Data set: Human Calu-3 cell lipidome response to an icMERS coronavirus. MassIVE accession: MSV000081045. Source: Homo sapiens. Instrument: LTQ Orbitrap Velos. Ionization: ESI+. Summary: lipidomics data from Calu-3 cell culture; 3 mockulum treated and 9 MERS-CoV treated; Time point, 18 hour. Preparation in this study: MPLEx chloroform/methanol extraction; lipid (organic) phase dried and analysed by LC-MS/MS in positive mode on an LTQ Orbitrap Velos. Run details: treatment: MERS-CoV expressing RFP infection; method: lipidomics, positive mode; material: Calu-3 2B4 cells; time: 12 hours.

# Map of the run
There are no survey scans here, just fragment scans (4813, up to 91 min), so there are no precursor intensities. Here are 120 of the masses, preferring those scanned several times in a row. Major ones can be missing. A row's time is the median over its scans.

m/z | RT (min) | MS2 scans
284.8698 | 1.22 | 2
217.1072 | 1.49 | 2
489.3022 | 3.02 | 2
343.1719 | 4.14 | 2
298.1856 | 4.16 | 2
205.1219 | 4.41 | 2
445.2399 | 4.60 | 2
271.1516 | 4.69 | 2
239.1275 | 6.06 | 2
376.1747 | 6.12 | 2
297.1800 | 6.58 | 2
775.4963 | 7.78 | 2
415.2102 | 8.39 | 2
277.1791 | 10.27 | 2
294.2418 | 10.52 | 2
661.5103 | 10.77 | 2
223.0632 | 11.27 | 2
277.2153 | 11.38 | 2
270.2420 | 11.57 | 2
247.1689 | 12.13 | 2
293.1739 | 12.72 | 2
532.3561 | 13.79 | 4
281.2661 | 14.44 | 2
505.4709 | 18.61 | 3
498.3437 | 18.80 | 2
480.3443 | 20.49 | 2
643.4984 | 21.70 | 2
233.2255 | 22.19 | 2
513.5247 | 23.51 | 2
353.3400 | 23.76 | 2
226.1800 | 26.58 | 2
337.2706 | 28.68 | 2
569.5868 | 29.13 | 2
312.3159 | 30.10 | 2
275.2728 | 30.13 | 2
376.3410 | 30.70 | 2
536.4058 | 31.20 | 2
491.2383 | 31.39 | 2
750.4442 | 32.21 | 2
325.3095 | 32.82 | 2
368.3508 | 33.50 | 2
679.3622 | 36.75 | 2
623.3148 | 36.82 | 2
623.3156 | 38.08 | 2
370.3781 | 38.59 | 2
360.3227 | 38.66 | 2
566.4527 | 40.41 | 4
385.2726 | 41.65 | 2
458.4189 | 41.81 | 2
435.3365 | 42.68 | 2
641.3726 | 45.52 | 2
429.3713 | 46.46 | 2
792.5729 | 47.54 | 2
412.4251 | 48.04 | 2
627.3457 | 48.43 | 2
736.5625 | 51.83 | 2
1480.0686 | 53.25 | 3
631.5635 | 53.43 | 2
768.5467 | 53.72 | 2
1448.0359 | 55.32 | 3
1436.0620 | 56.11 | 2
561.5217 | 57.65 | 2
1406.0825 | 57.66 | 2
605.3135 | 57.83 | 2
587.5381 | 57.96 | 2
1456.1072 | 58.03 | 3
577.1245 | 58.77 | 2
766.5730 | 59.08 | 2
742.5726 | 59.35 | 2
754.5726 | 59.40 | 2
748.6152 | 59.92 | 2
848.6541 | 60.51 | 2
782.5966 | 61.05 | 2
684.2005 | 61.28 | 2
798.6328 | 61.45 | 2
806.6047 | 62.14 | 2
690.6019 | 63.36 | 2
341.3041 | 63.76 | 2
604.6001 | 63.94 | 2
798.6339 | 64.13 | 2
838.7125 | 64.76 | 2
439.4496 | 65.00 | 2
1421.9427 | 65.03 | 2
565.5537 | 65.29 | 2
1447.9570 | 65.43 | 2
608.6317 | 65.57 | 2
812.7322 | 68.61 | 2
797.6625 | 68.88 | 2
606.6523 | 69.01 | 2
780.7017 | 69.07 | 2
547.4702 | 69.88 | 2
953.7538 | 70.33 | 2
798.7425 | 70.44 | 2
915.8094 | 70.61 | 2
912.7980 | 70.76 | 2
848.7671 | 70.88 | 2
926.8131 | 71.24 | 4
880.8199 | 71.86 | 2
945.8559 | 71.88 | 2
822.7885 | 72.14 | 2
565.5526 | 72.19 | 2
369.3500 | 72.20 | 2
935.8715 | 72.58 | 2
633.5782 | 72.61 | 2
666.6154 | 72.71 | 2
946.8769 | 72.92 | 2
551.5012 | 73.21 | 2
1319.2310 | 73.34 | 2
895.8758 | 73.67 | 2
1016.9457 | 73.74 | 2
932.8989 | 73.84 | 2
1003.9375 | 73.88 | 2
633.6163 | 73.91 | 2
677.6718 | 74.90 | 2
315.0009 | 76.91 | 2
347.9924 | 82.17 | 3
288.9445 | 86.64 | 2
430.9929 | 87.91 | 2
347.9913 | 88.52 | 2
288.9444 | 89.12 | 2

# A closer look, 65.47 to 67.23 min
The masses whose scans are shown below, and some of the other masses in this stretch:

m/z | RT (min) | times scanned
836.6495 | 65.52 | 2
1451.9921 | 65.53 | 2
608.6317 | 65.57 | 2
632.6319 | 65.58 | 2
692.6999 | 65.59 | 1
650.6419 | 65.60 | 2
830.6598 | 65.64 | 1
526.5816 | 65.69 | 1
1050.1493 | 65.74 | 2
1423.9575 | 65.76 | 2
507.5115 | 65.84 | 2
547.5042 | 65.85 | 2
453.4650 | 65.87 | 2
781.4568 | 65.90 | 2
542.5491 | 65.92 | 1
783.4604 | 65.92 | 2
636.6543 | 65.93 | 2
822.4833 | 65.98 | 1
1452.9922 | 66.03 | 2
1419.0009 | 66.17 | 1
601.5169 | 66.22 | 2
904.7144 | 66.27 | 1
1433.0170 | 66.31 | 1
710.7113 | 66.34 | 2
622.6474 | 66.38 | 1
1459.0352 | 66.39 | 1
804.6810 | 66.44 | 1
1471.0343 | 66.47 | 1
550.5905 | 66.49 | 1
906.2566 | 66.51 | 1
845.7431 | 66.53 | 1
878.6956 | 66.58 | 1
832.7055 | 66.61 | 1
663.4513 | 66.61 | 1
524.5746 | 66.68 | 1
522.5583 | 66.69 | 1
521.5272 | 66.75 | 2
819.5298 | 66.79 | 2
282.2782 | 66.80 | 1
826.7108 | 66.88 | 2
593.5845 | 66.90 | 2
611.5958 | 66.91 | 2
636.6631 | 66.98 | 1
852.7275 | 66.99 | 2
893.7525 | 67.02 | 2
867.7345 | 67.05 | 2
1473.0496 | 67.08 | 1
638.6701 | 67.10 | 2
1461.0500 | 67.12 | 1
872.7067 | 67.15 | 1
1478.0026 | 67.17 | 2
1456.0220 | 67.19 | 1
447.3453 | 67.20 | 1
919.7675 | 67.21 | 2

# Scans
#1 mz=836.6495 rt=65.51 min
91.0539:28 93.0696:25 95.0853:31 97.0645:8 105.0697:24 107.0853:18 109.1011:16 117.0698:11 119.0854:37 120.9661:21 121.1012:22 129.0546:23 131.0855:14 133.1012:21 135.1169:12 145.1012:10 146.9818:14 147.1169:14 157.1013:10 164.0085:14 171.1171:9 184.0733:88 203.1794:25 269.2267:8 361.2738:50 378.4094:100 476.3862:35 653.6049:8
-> Ion formula C49H91NO7P+; adduct and structure open. (p = 0.98). Likely class: Glycerophospholipids.
Fragment ions: 91.0539: C7H7+; 93.0696: C7H9+; 95.0853: C7H11+; 97.0645: C6H9O+; 105.0697: C8H9+; 107.0853: C8H11+; 109.1011: C8H13+; 117.0698: C9H9+; 119.0854: C9H11+; 121.1012: C9H13+; 129.0546: C6H9O3+; 131.0855: C10H11+; 133.1012: C10H13+; 135.1169: C10H15+; 145.1012: C11H13+; 147.1169: C11H15+; 157.1013: C12H13+; 171.1171: C13H15+; 184.0733: C5H15NO4P+; 203.1794: C15H23+; 269.2267: C20H29+; 361.2738: C23H37O3+; 378.4094: C26H52N+; 476.3862: C26H55NO4P+

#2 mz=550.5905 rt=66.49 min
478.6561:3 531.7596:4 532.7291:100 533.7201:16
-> Ion formula C37H76NO+; adduct and structure open. This scan alone may not settle the call.

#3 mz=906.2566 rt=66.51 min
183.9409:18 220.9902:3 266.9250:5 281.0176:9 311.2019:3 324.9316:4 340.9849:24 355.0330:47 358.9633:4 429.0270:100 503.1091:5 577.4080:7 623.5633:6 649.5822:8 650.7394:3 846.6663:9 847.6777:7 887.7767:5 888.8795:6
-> Likely siloxane background ion. This scan alone may not settle the call. (p = 0.93)

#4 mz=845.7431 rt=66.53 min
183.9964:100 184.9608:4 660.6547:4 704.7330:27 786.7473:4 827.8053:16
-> Tentative composition C49H102N2O6P+. This scan alone may not settle the call.

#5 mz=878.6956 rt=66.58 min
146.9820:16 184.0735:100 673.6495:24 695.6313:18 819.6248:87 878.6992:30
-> Tentative composition C52H97NO7P+. This spectrum alone may not be enough to confirm it. (p = 0.51).
Fragment ions: 184.0735: C5H15NO4P+; 673.6495: C45H85O3+; 695.6313: C47H83O3+; 819.6248: C49H88O7P+ loss of C3H9N; 878.6992: C52H97NO7P+ precursor

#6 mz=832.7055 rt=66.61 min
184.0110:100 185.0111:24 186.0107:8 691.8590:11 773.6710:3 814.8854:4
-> Tentative composition C48H97NO7P+. What was isolated is the M+2 isotope of that ion.

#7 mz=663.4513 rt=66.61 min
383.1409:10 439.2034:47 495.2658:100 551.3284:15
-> [M+H]+ of C42H63O4P; probably Tris(2,4-di-tert-butylphenyl)phosphate, CC(C)(C)c1ccc(OP(=O)(Oc2ccc(C(C)(C)C)cc2C(C)(C)C)Oc2ccc(C(C)(C)C)cc2C(C)(C)C)c(C(C)(C)C)c1 or a near isomer. (p = 0.83). Likely class: Organic phosphoric acids and derivatives.
Possible structures for C42H63O4P [M+H]+ (probability): 0.43 Tris(2,4-di-tert-butylphenyl)phosphate, CC(C)(C)c1ccc(OP(=O)(Oc2ccc(C(C)(C)C)cc2C(C)(C)C)Oc2ccc(C(C)(C)C)cc2C(C)(C)C)c(C(C)(C)C)c1; 0.03 tris(3,5-ditert-butylphenyl) phosphate, CC(C)(C)c1cc(OP(=O)(Oc2cc(C(C)(C)C)cc(C(C)(C)C)c2)Oc2cc(C(C)(C)C)cc(C(C)(C)C)c2)cc(C(C)(C)C)c1; 0.54 something else
Fragment ions: 383.1409: C22H24O4P+; 439.2034: C26H32O4P+; 495.2658: C30H40O4P+; 551.3284: C34H48O4P+

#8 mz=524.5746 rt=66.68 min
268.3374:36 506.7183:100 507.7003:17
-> Tentative composition C35H74NO+.

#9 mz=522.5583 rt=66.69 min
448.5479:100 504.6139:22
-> Likely inorganic or metal-containing ion. This scan alone may not settle the call. (p = 0.59)

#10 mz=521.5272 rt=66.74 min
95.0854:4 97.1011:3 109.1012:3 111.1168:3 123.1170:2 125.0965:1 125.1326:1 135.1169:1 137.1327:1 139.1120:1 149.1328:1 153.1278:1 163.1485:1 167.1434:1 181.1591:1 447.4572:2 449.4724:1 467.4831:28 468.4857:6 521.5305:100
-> Likely inorganic or metal-containing ion. This scan alone may not settle the call. (p = 0.78)

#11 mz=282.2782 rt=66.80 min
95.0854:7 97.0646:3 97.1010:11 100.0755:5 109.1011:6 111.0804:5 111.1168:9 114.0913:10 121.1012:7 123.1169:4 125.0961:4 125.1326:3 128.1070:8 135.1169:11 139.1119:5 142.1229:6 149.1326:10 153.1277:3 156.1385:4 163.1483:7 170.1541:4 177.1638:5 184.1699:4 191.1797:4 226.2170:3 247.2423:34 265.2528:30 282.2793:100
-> A weak lead: FA 18:1 amide, C18H35NO, [M+H]+. (p = 0.61).
Fragment ions: 95.0854: C7H11+; 97.0646: C6H9O+; 97.1010: C7H13+; 100.0755: C5H10NO+; 109.1011: C8H13+; 111.0804: C7H11O+; 111.1168: C8H15+; 114.0913: C6H12NO+; 121.1012: C9H13+; 123.1169: C9H15+; 125.0961: C8H13O+; 125.1326: C9H17+; 128.1070: C7H14NO+; 135.1169: C10H15+; 139.1119: C9H15O+; 142.1229: C8H16NO+; 149.1326: C11H17+; 153.1277: C10H17O+; 156.1385: C9H18NO+; 170.1541: C10H20NO+; 184.1699: C11H22NO+ loss of C7H14; 226.2170: C14H28NO+ loss of C4H8; 247.2423: C18H31+ loss of H2O + NH3; 265.2528: C18H33O+ loss of NH3; 282.2793: C18H36NO+ precursor

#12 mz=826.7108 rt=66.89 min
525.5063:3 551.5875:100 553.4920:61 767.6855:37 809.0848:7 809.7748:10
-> Ion formula C49H96NO8+; adduct and structure open. This scan alone may not settle the call.

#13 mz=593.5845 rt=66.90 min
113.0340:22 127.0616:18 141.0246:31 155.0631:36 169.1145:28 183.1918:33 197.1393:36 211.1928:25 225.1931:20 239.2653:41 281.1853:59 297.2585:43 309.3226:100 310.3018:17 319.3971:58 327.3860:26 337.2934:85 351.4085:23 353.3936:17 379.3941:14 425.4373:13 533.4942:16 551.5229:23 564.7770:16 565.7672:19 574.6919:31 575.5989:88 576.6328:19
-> Tentative composition C39H77O3+. This scan alone may not settle the call.

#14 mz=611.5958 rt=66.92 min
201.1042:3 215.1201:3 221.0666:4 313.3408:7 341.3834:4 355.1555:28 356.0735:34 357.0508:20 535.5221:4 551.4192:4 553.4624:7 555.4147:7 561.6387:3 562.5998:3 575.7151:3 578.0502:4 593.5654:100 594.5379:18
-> Tentative composition C39H79O4+. This scan alone may not settle the call.

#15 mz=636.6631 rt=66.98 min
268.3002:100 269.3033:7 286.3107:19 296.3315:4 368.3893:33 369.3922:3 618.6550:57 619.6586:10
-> Tentatively N-[(2S,3R)-3-hydroxyoctadecan-2-yl]tetracosanamide, CCCCCCCCCCCCCCCCCCCCCCCC(=O)NC(C)C(O)CCCCCCCCCCCCCCC or a related isomer (C42H85NO2, [M+H]+). (p = 0.52).
Fragment ions: 268.3002: C18H38N+; 286.3107: C18H40NO+; 296.3315: C20H42N+; 368.3893: C24H50NO+; 618.6550: C42H84NO+ loss of H2O

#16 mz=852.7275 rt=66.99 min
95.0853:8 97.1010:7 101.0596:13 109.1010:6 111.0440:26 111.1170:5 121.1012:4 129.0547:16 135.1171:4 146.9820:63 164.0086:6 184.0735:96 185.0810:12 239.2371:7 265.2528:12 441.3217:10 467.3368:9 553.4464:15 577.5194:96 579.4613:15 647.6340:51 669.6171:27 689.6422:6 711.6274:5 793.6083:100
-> Small ions: 129.0547 C6H9O3+, 109.1010 C8H13+, 97.1010 C7H13+, 95.0853 C7H11+.

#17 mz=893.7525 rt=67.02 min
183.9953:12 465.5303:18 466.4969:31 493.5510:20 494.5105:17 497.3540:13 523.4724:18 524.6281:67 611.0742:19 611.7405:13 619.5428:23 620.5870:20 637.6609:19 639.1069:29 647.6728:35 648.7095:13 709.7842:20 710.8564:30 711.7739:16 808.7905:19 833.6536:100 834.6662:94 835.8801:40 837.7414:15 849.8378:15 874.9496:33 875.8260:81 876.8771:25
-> Tentative composition C53H101N2O8+. This ion alone may not settle the call.

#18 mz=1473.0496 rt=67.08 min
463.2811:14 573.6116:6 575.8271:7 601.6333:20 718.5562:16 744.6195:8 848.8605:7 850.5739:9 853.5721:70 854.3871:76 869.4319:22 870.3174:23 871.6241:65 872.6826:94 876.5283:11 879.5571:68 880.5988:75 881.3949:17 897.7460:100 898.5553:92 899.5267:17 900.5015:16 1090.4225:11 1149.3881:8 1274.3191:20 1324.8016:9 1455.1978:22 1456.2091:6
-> Tentative composition C81H152NO17P2+. This scan alone may not settle the call. Some main peaks are unassigned, so the spectrum may be mixed.

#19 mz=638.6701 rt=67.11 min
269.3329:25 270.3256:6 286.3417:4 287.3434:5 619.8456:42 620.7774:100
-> Likely inorganic or metal-containing ion. (p = 0.80)

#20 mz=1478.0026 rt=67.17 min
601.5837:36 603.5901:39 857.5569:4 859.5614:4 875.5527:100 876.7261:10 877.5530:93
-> Tentative composition C81H148NaO17P2+. This scan alone may not settle the call. Some main peaks are unassigned, so the spectrum may be mixed.

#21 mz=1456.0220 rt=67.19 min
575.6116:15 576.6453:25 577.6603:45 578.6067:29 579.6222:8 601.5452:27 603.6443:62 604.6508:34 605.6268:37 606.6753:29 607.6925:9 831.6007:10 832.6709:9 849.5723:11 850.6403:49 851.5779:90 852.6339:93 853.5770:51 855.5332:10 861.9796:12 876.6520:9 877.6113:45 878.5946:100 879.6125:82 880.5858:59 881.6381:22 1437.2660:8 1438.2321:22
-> Tentative composition C81H149O17P2+. This ion alone may not settle the call. Some main peaks are unassigned, so the spectrum may be mixed.

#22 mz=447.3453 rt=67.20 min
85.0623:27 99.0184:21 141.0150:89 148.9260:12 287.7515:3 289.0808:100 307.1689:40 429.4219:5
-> Tentative composition C28H47O4+. This scan alone may not settle the call. Some main peaks are unassigned, so the spectrum may be mixed.

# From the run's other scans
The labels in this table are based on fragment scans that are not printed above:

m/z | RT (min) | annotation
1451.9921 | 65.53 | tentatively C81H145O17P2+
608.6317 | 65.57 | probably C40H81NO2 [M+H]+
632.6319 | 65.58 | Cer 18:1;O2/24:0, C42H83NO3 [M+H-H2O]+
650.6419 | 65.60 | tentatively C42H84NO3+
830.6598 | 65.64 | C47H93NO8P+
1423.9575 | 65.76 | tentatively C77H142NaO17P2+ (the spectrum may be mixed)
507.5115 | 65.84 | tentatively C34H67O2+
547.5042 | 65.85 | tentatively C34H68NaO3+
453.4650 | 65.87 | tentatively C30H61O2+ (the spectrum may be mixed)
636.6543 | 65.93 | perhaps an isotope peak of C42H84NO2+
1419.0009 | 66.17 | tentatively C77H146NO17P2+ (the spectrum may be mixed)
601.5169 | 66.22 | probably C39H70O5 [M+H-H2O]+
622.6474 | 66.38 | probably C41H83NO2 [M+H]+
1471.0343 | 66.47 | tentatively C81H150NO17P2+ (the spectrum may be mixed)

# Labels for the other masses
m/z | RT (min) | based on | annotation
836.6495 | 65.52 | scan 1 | C49H91NO7P+
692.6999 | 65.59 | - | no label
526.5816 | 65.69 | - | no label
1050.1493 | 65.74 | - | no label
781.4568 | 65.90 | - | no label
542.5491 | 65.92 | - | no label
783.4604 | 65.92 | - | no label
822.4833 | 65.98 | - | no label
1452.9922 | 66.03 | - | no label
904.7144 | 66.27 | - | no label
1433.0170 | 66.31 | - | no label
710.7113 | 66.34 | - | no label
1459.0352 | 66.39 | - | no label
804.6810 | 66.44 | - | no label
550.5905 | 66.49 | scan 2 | probably C37H76NO+
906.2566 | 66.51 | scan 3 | probably a siloxane background ion
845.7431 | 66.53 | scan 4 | tentatively C49H102N2O6P+
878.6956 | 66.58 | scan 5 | tentatively C52H97NO7P+
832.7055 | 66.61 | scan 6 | perhaps an isotope peak of C48H97NO7P+
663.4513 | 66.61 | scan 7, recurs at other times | likely Tris(2,4-di-tert-butylphenyl)phosphate or an isomer, C42H63O4P [M+H]+, usually a lab contaminant (perhaps background, or a peak's tail)
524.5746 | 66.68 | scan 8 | tentatively C35H74NO+
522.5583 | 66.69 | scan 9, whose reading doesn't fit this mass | no label
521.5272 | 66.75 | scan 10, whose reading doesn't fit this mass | no label
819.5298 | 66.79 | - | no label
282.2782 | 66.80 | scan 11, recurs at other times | tentatively FA 18:1 amide, C18H35NO [M+H]+, usually a lab contaminant (perhaps background, or a peak's tail)
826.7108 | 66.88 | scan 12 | probably C49H96NO8+
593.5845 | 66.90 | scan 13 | tentatively C39H77O3+
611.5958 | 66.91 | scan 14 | tentatively C39H79O4+
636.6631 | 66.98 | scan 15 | tentatively N-[(2S,3R)-3-hydroxyoctadecan-2-yl]tetracosanamide or an isomer, C42H85NO2 [M+H]+
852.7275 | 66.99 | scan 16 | no label
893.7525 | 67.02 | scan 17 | tentatively C53H101N2O8+
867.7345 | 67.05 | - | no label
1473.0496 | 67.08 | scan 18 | tentatively C81H152NO17P2+ (the spectrum may be mixed)
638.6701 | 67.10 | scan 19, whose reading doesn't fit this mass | no label
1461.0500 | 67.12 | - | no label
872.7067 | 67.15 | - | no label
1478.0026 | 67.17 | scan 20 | tentatively C81H148NaO17P2+ (the spectrum may be mixed)
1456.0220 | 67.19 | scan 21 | tentatively C81H149O17P2+ (the spectrum may be mixed)
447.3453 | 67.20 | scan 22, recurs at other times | tentatively C28H47O4+ (the spectrum may be mixed) (perhaps background, or a peak's tail)
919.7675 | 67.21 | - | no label